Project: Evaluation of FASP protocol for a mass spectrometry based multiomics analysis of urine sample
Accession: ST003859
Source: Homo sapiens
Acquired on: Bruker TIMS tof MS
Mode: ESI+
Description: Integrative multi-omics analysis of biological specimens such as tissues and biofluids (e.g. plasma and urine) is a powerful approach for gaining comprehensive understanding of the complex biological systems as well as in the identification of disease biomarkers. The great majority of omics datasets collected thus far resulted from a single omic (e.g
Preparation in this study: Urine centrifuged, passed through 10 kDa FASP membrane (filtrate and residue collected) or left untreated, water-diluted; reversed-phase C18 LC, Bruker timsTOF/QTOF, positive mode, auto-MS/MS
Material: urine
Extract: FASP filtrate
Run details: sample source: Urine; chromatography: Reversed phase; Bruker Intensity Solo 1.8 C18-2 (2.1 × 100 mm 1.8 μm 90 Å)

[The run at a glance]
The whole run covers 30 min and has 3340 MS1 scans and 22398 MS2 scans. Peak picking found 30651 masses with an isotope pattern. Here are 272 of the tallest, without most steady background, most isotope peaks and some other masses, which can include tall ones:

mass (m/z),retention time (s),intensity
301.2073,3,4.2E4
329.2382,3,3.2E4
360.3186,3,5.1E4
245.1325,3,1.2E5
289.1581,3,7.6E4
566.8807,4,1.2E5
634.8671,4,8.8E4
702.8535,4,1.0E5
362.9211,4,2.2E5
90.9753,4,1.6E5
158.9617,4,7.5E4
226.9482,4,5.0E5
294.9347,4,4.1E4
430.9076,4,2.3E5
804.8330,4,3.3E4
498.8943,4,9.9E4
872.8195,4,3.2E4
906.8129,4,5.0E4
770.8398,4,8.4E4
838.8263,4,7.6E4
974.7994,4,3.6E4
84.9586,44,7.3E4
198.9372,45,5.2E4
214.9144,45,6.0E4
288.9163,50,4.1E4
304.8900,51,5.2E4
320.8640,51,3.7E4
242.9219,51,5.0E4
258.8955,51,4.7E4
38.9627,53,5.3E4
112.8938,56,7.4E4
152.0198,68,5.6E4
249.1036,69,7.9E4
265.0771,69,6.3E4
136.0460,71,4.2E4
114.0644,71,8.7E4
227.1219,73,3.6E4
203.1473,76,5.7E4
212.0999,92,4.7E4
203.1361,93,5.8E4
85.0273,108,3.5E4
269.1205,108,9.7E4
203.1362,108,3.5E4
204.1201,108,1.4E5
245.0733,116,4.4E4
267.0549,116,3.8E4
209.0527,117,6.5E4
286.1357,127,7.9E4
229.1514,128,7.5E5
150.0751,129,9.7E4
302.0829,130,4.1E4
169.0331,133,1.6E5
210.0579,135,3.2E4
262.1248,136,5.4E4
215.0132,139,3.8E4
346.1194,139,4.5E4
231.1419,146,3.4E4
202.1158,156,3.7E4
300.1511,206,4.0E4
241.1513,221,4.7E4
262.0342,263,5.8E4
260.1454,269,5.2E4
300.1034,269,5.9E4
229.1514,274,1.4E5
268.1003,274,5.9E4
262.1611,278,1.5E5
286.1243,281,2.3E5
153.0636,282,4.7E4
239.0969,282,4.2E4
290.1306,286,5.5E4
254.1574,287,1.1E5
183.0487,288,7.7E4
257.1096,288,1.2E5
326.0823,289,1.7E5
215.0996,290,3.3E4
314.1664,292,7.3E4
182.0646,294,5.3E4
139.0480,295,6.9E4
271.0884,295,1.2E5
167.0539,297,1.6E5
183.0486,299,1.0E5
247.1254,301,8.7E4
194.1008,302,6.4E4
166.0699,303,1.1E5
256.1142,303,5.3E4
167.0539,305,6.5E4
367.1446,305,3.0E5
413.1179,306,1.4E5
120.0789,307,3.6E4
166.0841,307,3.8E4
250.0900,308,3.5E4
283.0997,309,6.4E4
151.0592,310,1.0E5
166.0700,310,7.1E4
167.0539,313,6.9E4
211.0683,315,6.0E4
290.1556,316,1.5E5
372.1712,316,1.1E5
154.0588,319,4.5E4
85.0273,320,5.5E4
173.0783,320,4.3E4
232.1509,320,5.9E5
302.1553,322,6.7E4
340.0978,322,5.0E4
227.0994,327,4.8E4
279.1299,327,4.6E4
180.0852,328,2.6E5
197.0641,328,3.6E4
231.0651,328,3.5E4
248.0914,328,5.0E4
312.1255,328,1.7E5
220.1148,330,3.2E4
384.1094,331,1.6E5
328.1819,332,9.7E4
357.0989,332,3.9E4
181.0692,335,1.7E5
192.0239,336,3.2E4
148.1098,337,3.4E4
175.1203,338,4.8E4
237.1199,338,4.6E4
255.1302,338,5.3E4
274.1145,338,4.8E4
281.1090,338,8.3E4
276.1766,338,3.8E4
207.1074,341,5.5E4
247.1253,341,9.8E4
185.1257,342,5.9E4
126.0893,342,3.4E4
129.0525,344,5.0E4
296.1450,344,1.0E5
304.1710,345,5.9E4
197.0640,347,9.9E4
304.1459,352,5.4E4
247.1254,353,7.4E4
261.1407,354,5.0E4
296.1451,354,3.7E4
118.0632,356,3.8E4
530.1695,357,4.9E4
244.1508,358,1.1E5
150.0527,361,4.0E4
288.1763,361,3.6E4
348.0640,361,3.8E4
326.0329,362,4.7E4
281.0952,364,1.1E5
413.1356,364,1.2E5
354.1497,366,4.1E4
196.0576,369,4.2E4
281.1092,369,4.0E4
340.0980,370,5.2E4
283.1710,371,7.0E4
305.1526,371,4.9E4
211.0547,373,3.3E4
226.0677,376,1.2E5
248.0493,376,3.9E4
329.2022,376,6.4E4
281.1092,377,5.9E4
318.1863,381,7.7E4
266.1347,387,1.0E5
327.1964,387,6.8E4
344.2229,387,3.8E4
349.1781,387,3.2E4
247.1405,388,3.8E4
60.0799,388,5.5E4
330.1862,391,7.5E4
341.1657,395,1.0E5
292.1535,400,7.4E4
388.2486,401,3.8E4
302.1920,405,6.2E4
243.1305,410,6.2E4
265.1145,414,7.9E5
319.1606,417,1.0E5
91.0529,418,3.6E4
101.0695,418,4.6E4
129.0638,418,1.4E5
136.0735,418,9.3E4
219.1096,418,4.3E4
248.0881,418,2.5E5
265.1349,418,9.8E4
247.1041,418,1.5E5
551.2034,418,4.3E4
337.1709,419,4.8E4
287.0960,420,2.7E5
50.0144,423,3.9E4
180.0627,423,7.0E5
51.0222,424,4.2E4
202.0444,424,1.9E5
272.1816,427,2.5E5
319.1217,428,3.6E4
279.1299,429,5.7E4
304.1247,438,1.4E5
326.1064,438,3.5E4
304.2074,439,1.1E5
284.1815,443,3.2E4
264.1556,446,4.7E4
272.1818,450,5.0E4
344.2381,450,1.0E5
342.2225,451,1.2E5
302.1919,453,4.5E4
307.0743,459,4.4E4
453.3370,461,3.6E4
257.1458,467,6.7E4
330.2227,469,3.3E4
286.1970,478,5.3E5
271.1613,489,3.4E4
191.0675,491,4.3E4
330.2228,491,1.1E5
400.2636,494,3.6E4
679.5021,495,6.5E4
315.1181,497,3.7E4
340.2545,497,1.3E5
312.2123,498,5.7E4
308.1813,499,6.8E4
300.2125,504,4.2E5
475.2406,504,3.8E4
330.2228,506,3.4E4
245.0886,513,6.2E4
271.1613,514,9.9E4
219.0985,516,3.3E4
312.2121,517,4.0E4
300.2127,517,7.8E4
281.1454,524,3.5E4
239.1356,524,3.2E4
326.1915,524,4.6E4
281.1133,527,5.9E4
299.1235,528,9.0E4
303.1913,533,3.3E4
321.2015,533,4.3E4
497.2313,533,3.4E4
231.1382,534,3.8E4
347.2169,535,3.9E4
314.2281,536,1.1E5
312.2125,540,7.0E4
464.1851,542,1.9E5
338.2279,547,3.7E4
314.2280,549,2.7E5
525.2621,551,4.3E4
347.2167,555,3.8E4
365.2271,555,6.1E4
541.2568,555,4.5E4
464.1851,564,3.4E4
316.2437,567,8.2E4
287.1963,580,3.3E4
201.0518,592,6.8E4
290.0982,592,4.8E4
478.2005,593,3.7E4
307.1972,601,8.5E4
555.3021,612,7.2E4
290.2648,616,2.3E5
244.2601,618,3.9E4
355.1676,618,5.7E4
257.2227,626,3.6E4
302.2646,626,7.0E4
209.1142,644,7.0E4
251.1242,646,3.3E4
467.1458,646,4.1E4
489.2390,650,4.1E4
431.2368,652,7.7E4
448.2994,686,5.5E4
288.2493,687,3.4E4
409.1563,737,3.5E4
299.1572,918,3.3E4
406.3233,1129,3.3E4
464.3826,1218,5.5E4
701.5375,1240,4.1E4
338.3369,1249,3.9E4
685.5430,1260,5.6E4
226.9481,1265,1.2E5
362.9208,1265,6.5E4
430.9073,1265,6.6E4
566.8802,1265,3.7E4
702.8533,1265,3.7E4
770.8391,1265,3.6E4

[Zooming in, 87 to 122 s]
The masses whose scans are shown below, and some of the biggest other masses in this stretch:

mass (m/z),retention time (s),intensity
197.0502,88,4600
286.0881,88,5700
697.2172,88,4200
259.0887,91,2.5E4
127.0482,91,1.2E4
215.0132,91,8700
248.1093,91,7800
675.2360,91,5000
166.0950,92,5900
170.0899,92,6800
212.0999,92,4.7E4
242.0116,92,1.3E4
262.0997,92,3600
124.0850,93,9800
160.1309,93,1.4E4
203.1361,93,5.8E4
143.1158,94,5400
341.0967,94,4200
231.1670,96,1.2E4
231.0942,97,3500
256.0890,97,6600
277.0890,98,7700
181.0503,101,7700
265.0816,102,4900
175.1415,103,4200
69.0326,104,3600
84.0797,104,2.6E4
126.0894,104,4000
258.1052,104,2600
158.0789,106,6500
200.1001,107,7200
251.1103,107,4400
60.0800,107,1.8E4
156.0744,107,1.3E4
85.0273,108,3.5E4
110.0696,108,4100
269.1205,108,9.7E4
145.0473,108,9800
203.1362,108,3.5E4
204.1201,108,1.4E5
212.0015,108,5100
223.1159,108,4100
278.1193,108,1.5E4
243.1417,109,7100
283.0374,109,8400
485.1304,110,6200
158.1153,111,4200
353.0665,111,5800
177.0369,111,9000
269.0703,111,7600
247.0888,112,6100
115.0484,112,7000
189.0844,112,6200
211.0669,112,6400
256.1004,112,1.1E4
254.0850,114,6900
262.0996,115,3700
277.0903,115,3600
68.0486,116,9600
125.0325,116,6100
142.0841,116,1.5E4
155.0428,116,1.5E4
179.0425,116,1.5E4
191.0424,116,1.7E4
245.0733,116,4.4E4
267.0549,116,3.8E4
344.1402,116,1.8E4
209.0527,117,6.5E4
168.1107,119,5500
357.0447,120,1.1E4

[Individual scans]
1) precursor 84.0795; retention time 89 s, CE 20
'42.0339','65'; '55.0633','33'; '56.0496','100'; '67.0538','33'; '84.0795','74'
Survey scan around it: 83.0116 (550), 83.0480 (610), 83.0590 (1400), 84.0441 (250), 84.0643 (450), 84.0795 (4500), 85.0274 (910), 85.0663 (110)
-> Likely formula C5H9N ([M+H]+, ion C5H10N+).
Assigned peaks:
- 84.0795 = C5H10N+ (precursor)
- 67.0538 = C5H7+
- 56.0496 = C3H6N+
- 42.0339 = C2H4N+

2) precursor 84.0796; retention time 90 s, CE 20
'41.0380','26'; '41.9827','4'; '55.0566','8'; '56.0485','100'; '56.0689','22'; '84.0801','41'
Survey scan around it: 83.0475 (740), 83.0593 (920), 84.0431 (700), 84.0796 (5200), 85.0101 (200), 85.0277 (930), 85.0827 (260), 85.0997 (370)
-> Composition C5H10N+; not identified further. Possibly formed in the source.
Assigned peaks:
- 84.0801 = C5H10N+ (precursor)
- 56.0485 = C3H6N+
- 41.0380 = C3H5+

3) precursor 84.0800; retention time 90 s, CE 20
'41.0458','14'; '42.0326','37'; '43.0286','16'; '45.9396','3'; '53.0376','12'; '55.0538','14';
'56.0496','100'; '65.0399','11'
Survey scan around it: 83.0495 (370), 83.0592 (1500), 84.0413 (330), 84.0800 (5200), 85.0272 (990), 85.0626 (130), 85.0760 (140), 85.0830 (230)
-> Composition C5H10N+; not identified further.
Assigned peaks:
- 56.0496 = C3H6N+
- 55.0538 = C4H7+
- 53.0376 = C4H5+
- 42.0326 = C2H4N+

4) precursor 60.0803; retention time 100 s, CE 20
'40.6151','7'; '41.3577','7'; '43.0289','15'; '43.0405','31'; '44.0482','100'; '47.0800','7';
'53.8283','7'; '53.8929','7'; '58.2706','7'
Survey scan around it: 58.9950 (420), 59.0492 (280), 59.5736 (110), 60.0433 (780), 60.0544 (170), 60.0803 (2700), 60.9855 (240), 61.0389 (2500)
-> Composition C3H10N+; not identified further. This scan alone may not settle the call.
Candidates for C3H9N [M+H]+, with the chance of each:
- 0.14 Trimethylamine, CN(C)C
- 0.13 Isopropylamine, CC(C)N
- 0.07 Ethylmethylamine, CCNC
- 0.04 Propylamine, CCCN
- 0.62 something else
Assigned peaks:
- 44.0482 = C2H6N+

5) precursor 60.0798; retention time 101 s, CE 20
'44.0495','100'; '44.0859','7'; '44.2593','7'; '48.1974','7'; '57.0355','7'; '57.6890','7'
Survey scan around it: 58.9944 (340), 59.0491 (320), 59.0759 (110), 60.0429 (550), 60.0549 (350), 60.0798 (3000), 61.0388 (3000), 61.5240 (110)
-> Composition C3H10N+; not identified further. This scan alone may not settle the call.
Candidates for C3H9N [M+H]+, with the chance of each:
- 0.14 Trimethylamine, CN(C)C
- 0.13 Isopropylamine, CC(C)N
- 0.07 Ethylmethylamine, CCNC
- 0.04 Propylamine, CCCN
- 0.62 something else
Assigned peaks:
- 44.0495 = C2H6N+

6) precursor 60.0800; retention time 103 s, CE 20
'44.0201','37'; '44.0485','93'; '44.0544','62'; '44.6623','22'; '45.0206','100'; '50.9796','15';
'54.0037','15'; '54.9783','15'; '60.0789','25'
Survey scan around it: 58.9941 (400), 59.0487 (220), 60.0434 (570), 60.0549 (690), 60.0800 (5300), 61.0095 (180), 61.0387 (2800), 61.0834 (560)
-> Composition C3H10N+; not identified further. This scan alone may not settle the call. Some main peaks are unassigned, so the spectrum may be mixed.

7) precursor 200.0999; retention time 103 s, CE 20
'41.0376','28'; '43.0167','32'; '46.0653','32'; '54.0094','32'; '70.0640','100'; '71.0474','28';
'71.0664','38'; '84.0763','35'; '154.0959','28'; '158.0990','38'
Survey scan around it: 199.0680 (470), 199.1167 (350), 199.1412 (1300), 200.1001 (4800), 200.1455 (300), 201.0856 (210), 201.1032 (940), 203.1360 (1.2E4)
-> [M+H-H2O]+ of C8H15N3O4; a weak lead is Acetylcitrulline, CC(=O)NC(CCCNC(N)=O)C(=O)O or something close to it. Likely class: Carboxylic acids and derivatives. This scan alone may not settle the call.
Candidates for C8H15N3O4 [M+H-H2O]+, with the chance of each:
- 0.32 Acetylcitrulline, CC(=O)NC(CCCNC(N)=O)C(=O)O
- 0.68 something else
Assigned peaks:
- 154.0959 = C7H12N3O+
- 70.0640 = C4H8N+
- 46.0653 = C2H8N+
- 43.0167 = C2H3O+
- 41.0376 = C3H5+

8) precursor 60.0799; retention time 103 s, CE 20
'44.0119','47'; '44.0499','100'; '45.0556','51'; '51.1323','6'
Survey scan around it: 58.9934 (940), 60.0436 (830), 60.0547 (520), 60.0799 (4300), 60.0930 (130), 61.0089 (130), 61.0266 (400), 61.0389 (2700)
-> Composition C3H10N+; not identified further. This scan alone may not settle the call.
Candidates for C3H9N [M+H]+, with the chance of each:
- 0.14 Trimethylamine, CN(C)C
- 0.13 Isopropylamine, CC(C)N
- 0.07 Ethylmethylamine, CCNC
- 0.04 Propylamine, CCCN
- 0.62 something else
Assigned peaks:
- 44.0499 = C2H6N+

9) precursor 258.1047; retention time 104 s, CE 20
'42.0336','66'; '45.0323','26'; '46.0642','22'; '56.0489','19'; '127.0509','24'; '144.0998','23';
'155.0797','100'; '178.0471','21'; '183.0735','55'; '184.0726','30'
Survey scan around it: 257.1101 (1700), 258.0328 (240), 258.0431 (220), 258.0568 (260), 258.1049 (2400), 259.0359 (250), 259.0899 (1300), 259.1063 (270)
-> Neutral losses: C2H5NO2 to 183.0735. Fragments with one fitting formula: 56.0489 C3H6N+, 46.0642 C2H8N+, 45.0323 C2H5O+, 42.0336 C2H4N+.

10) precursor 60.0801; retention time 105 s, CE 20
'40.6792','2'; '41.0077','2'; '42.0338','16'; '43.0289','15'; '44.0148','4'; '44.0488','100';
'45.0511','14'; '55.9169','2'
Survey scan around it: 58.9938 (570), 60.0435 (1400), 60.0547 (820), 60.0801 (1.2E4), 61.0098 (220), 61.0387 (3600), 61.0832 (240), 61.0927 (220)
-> Composition C3H10N+; not identified further. This scan alone may not settle the call.
Candidates for C3H9N [M+H]+, with the chance of each:
- 0.14 Trimethylamine, CN(C)C
- 0.13 Isopropylamine, CC(C)N
- 0.07 Ethylmethylamine, CCNC
- 0.04 Propylamine, CCCN
- 0.62 something else
Assigned peaks:
- 44.0488 = C2H6N+

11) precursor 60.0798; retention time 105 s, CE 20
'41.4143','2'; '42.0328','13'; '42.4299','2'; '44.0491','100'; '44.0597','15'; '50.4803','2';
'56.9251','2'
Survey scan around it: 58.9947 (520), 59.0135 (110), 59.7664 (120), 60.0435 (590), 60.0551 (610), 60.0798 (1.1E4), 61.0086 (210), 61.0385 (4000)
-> Composition C3H10N+; not identified further. This scan alone may not settle the call.
Candidates for C3H9N [M+H]+, with the chance of each:
- 0.14 Trimethylamine, CN(C)C
- 0.13 Isopropylamine, CC(C)N
- 0.07 Ethylmethylamine, CCNC
- 0.04 Propylamine, CCCN
- 0.62 something else
Assigned peaks:
- 44.0491 = C2H6N+

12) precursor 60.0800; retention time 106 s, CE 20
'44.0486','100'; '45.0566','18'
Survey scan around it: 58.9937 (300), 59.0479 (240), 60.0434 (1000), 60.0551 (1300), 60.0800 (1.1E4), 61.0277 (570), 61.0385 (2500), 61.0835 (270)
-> Composition C3H10N+; not identified further. Possibly formed in the source.
Assigned peaks:
- 44.0486 = C2H6N+

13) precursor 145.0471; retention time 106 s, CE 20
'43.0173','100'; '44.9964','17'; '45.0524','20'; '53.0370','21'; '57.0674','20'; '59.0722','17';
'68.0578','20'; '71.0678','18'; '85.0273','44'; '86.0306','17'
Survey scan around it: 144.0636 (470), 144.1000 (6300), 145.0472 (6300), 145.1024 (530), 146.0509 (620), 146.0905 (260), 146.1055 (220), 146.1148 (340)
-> Neutral losses: C2H4O2 to 85.0273. Fragments with one fitting formula: 43.0173 C2H3O+.

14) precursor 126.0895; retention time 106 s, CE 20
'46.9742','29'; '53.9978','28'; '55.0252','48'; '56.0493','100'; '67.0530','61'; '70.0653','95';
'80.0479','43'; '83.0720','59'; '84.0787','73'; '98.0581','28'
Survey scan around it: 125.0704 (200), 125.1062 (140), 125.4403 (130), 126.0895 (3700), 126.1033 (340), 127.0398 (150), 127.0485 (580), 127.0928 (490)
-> Likely formula C7H11NO ([M+H]+, ion C7H12NO+). This scan alone may not settle the call.
Assigned peaks:
- 98.0581 = C5H8NO+
- 84.0787 = C5H10N+
- 80.0479 = C5H6N+
- 70.0653 = C4H8N+
- 67.0530 = C5H7+
- 56.0493 = C3H6N+
- 53.9978 = C2NO+

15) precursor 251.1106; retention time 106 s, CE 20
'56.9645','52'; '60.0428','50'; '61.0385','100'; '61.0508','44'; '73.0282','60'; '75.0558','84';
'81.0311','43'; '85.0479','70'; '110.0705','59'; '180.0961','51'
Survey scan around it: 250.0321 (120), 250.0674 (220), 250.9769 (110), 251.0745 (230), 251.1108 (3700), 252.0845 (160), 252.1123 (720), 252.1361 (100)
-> Fragments with one fitting formula: 75.0558 C2H7N2O+, 73.0282 C3H5O2+, 60.0428 C2H6NO+.

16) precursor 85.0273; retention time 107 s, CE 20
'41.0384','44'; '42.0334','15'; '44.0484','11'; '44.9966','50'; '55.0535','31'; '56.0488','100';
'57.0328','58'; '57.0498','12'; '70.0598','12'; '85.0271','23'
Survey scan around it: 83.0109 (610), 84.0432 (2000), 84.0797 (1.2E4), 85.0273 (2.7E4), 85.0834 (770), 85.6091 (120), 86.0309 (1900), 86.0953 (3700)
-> Tentative composition C4H5O2+. Possibly formed in the source.

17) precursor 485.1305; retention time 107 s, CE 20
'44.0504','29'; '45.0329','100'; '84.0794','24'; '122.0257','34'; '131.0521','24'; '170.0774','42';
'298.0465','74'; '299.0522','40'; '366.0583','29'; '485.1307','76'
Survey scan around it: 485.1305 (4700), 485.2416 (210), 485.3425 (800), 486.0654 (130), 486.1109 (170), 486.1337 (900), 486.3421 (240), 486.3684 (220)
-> Fragments with one fitting formula: 84.0794 C5H10N+, 45.0329 C2H5O+, 44.0504 C2H6N+. Often a marker: 84.0794 (lysine or pipecolate immonium); isomers are possible.

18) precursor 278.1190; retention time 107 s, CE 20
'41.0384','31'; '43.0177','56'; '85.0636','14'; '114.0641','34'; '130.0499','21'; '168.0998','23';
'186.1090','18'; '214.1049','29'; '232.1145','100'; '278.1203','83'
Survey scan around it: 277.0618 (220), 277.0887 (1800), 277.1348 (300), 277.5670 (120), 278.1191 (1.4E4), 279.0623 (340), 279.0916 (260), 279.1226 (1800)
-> Likely formula C11H19NO7 ([M+H]+, ion C11H20NO7+). Likely class: Carboxylic acids and derivatives. This scan alone may not settle the call.
Assigned peaks:
- 278.1203 = C11H20NO7+ (precursor)
- 232.1145 = C10H18NO5+
- 214.1049 = C10H16NO4+
- 168.0998 = C9H14NO2+
- 130.0499 = C5H8NO3+
- 85.0636 = C5H9O+
- 43.0177 = C2H3O+
- 41.0384 = C3H5+

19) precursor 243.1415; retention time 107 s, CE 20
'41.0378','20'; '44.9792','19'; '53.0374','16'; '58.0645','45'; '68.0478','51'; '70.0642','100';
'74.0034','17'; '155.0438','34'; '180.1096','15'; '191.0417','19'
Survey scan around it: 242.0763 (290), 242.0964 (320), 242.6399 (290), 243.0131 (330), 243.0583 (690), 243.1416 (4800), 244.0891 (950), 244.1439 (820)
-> Candidate ion formulas, none certain: C10H19N4O3+, score 0.24. Fragments with one fitting formula: 70.0642 C4H8N+, 58.0645 C3H8N+, 41.0378 C3H5+. Often a marker: 70.0642 (proline immonium); isomers are possible.

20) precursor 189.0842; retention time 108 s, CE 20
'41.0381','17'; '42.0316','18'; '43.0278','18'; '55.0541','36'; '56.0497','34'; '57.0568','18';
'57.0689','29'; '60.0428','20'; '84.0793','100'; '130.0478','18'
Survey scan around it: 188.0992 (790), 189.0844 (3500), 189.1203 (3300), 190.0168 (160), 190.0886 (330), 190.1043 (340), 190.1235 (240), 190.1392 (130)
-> Candidate ion formulas, none certain: C7H13N2O4+, score 0.52. The first would be C7H12N2O4 as [M+H]+. Assuming C7H13N2O4+: fragments: 130.0478 C5H8NO3+, 84.0793 C5H10N+, 60.0428 C2H6NO+, 57.0689 C4H9+, 56.0497 C3H6N+, 55.0541 C4H7+, 41.0381 C3H5+. Neutral losses: C5H7NO3 to 60.0428, C6H10O4 to 43.0278.

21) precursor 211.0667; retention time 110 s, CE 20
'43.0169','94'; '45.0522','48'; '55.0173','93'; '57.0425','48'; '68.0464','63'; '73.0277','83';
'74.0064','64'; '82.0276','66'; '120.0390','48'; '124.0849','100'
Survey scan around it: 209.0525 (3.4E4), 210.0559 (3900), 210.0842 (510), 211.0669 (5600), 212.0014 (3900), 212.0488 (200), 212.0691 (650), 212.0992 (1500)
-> Fragments with one fitting formula: 73.0277 C3H5O2+, 57.0425 C2H5N2+, 55.0173 C3H3O+, 43.0169 C2H3O+.

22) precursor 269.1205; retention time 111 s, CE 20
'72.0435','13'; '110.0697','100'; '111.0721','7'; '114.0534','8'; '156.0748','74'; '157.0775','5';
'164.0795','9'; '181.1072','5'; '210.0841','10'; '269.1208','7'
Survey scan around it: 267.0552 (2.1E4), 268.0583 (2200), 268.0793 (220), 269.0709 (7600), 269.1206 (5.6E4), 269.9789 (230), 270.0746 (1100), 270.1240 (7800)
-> [M+H]+ of C11H16N4O4, probably N-Acetyl-L-carnosine, CC(=O)NCCC(=O)NC(Cc1cnc[nH]1)C(=O)O.
Candidates for C11H16N4O4 [M+H]+, with the chance of each:
- 0.89 N-Acetyl-L-carnosine, CC(=O)NCCC(=O)NC(Cc1cnc[nH]1)C(=O)O
- 0.11 something else
Assigned peaks:
- 269.1208 = C11H17N4O4+ (precursor)
- 210.0841 = C9H12N3O3+
- 181.1072 = C8H13N4O+
- 164.0795 = C8H10N3O+
- 156.0748 = C6H10N3O2+
- 114.0534 = C5H8NO2+
- 110.0697 = C5H8N3+ histidine immonium
- 72.0435 = C3H6NO+

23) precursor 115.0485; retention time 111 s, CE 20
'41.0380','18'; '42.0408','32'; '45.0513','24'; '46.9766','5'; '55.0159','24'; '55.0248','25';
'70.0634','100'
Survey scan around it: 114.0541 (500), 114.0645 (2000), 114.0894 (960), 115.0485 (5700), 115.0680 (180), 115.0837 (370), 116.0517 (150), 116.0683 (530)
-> Composition C4H7N2O2+; not identified further. This scan alone may not settle the call. Some main peaks are unassigned, so the spectrum may be mixed.

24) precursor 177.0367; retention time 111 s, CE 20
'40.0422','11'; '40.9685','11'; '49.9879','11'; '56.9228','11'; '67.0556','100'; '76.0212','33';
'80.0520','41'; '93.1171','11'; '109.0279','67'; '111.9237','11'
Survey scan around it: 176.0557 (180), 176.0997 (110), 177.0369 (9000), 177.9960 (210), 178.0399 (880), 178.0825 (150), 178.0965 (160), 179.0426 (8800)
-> Tentative composition C6H9O6+. This scan alone may not settle the call.

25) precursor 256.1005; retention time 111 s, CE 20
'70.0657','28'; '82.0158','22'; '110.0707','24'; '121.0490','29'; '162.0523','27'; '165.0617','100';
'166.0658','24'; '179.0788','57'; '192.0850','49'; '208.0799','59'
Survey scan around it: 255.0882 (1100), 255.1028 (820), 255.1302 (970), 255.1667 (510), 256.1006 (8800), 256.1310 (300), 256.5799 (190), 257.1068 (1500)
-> [M+H]+ of C9H13N5O4; best candidate, uncertain: 7,8-Dihydroneopterin, N=c1nc(O)c2c([nH]1)NCC(C(O)C(O)CO)=N2.
Candidates for C9H13N5O4 [M+H]+, with the chance of each:
- 0.61 7,8-Dihydroneopterin, N=c1nc(O)c2c([nH]1)NCC(C(O)C(O)CO)=N2
- 0.39 something else
Assigned peaks:
- 208.0799 = C8H10N5O2+
- 110.0707 = C5H8N3+
- 70.0657 = C4H8N+

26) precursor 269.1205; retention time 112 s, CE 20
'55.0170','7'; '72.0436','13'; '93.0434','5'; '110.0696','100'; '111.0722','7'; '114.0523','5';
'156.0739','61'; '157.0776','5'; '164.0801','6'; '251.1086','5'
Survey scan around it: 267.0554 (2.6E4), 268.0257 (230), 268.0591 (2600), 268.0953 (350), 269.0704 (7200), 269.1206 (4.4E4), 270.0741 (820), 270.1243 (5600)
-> [M+H]+ of C11H16N4O4, probably N-Acetyl-L-carnosine, CC(=O)NCCC(=O)NC(Cc1cnc[nH]1)C(=O)O.
Candidates for C11H16N4O4 [M+H]+, with the chance of each:
- 0.89 N-Acetyl-L-carnosine, CC(=O)NCCC(=O)NC(Cc1cnc[nH]1)C(=O)O
- 0.11 something else
Assigned peaks:
- 164.0801 = C8H10N3O+
- 110.0696 = C5H8N3+ histidine immonium
- 93.0434 = C5H5N2+
- 72.0436 = C3H6NO+
- 55.0170 = C3H3O+

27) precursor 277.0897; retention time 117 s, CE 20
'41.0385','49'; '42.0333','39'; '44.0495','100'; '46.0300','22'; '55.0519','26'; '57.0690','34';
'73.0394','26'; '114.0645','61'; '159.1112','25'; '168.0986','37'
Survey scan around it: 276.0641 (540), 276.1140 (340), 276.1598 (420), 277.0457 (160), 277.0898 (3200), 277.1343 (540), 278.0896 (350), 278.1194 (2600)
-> Fragments with one fitting formula: 73.0394 C2H5N2O+, 57.0690 C4H9+, 44.0495 C2H6N+, 42.0333 C2H4N+, 41.0385 C3H5+.

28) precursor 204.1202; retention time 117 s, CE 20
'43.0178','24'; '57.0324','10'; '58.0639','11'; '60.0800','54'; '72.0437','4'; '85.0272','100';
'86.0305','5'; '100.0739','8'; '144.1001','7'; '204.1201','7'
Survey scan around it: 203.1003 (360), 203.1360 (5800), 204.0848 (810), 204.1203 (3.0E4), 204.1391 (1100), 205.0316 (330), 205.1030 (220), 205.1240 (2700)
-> [M]+ of C9H18NO4; a weak lead is Acetylcarnitine, CC(=O)OC(CC(=O)O)C[N+](C)(C)C or something close to it. Likely class: Fatty Acyls.
Assigned peaks:
- 204.1201 = C9H18NO4+ (precursor)
- 144.1001 = C7H14NO2+
- 100.0739 = C5H10NO+
- 85.0272 = C4H5O2+
- 72.0437 = C3H6NO+
- 60.0800 = C3H10N+
- 58.0639 = C3H8N+
- 57.0324 = C3H5O+
- 43.0178 = C2H3O+

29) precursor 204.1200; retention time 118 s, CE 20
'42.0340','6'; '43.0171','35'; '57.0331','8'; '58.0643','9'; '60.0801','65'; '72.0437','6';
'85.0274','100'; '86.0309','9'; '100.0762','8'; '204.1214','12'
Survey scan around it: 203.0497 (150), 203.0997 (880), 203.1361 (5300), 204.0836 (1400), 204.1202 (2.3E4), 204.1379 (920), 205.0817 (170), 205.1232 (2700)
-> [M]+ of C9H18NO4; a weak lead is Acetylcarnitine, CC(=O)OC(CC(=O)O)C[N+](C)(C)C or something close to it. Likely class: Fatty Acyls.
Assigned peaks:
- 204.1214 = C9H18NO4+ (precursor)
- 100.0762 = C5H10NO+
- 85.0274 = C4H5O2+
- 72.0437 = C3H6NO+
- 60.0801 = C3H10N+
- 58.0643 = C3H8N+
- 57.0331 = C3H5O+
- 43.0171 = C2H3O+
- 42.0340 = C2H4N+

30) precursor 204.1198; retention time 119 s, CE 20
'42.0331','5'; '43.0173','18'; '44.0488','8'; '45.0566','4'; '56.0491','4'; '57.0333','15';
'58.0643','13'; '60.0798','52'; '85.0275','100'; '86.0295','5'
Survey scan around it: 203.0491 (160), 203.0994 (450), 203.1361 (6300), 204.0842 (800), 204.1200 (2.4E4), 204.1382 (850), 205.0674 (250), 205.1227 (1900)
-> [M]+ of C9H18NO4; a weak lead is Acetylcarnitine, CC(=O)OC(CC(=O)O)C[N+](C)(C)C or something close to it. Likely class: Fatty Acyls.
Assigned peaks:
- 85.0275 = C4H5O2+
- 60.0798 = C3H10N+
- 58.0643 = C3H8N+
- 57.0333 = C3H5O+
- 44.0488 = C2H6N+
- 43.0173 = C2H3O+
- 42.0331 = C2H4N+

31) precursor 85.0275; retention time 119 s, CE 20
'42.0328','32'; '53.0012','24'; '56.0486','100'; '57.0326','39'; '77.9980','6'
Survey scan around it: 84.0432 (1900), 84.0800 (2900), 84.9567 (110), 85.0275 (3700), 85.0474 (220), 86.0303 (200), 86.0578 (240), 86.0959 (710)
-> Appears at about the same time as scan 28, whose fragments include this mass, so it may be a piece broken off in the ion source. Going by this scan only: Tentative composition C4H5O2+. Possibly formed in the source. Some main peaks are unassigned, so the spectrum may be mixed.

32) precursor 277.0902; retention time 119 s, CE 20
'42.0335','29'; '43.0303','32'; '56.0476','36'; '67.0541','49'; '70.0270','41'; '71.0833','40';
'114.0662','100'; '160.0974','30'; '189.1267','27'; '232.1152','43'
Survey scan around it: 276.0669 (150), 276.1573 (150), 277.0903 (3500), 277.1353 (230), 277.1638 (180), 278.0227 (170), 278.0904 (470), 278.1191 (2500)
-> Fragments with one fitting formula: 71.0833 C5H11+, 70.0270 C3H4NO+, 56.0476 C3H6N+, 42.0335 C2H4N+.

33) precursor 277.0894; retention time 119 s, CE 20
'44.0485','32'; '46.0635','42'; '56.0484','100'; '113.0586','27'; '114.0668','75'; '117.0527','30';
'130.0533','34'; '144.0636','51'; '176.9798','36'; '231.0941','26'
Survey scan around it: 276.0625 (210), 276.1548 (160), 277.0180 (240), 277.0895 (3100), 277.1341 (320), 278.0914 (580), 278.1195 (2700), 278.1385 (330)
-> Fragments with one fitting formula: 117.0527 C5H9O3+, 56.0484 C3H6N+, 46.0635 C2H8N+, 44.0485 C2H6N+.

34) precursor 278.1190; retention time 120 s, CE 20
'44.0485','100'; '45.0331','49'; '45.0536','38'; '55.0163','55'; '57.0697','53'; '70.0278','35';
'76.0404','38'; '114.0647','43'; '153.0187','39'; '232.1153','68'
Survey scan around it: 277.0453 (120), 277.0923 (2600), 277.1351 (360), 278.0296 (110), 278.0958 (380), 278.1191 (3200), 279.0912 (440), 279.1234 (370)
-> Tentative composition C11H20NO7+. This scan alone may not settle the call.
Candidates for C11H19NO7 [M+H]+, with the chance of each:
- 0.15 O=C(CN1CCCC1C(=O)O)C(O)C(O)C(O)CO
- 0.85 something else
Assigned peaks:
- 232.1153 = C10H18NO5+
- 76.0404 = C2H6NO2+
- 70.0278 = C3H4NO+
- 57.0697 = C4H9+
- 55.0163 = C3H3O+
- 45.0331 = C2H5O+
- 44.0485 = C2H6N+

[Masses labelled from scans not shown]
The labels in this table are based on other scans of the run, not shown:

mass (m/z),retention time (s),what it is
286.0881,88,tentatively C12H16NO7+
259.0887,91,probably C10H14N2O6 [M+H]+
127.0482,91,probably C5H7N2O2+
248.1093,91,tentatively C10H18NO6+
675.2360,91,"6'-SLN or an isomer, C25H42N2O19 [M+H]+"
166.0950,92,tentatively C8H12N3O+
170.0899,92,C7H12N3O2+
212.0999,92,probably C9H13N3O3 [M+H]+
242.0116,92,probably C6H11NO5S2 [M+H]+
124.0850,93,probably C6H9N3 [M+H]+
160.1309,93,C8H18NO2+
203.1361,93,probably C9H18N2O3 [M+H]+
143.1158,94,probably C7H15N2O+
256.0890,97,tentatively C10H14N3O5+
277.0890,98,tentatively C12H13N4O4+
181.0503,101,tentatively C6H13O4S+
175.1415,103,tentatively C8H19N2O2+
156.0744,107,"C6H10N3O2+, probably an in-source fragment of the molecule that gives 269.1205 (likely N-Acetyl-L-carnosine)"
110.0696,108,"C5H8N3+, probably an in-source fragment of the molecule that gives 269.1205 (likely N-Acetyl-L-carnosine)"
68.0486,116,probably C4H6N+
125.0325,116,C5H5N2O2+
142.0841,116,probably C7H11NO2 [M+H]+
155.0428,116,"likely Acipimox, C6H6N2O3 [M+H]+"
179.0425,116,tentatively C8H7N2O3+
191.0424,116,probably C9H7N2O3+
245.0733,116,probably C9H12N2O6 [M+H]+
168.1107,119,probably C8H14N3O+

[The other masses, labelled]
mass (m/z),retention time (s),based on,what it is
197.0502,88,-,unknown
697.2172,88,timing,probably [M+Na]+ of the molecule that gives 675.2360 (6'-SLN or an isomer)
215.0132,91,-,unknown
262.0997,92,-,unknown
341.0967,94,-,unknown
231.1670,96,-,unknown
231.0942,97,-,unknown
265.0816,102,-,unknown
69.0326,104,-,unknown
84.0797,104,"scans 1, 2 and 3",probably C5H9N [M+H]+
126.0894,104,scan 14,probably C7H11NO [M+H]+
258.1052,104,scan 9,unknown
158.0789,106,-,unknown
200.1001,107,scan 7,"tentatively Acetylcitrulline or an isomer, C8H15N3O4 [M+H-H2O]+"
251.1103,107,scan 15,unknown
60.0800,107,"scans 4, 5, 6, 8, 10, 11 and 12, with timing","C3H10N+, probably an in-source fragment of the molecule that gives 204.1201 (tentatively Acetylcarnitine or an isomer)"
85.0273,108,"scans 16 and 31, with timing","C4H5O2+, probably an in-source fragment of the molecule that gives 204.1201 (tentatively Acetylcarnitine or an isomer)"
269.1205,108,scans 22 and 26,"likely N-Acetyl-L-carnosine, C11H16N4O4 [M+H]+"
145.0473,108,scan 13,unknown
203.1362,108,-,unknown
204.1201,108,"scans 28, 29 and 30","tentatively Acetylcarnitine or an isomer, C9H18NO4 [M]+"
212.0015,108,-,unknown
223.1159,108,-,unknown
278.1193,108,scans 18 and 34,probably C11H19NO7 [M+H]+
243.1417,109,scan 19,unknown
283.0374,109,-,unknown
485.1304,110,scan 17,unknown
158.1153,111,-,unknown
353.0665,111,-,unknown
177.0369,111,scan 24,tentatively C6H9O6+
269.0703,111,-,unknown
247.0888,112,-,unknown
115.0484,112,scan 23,probably C4H7N2O2+ (the spectrum may be mixed)
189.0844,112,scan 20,unknown
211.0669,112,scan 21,unknown
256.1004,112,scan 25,"tentatively 7,8-Dihydroneopterin, C9H13N5O4 [M+H]+"
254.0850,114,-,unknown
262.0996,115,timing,probably [M+NH4]+ of the molecule that gives 245.0733 (C9H12N2O6)
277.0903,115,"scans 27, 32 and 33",unknown
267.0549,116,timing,probably [M+Na]+ of the molecule that gives 245.0733 (C9H12N2O6)
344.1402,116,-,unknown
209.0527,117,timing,probably [M+H-2H2O]+ of the molecule that gives 245.0733 (C9H12N2O6)
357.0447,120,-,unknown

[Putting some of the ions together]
- At 91 s, 2 masses probably come from one molecule, 6'-SLN or an isomer (C25H42N2O19): 675.2360 [M+H]+ and 697.2172 [M+Na]+.
- At 108 s, 3 masses probably come from one molecule, likely N-Acetyl-L-carnosine (C11H16N4O4): 269.1205 [M+H]+, 110.0696 fragment and 156.0744 fragment.
- At 108 s, 3 masses probably come from one molecule, tentatively Acetylcarnitine or an isomer (C9H18NO4): 204.1201 [M]+, 60.0800 fragment and 85.0273 fragment.
- At 116 s, 4 masses probably come from one molecule, C9H12N2O6: 245.0733 [M+H]+, 267.0549 [M+Na]+, 262.0996 [M+NH4]+ and 209.0527 [M+H-2H2O]+.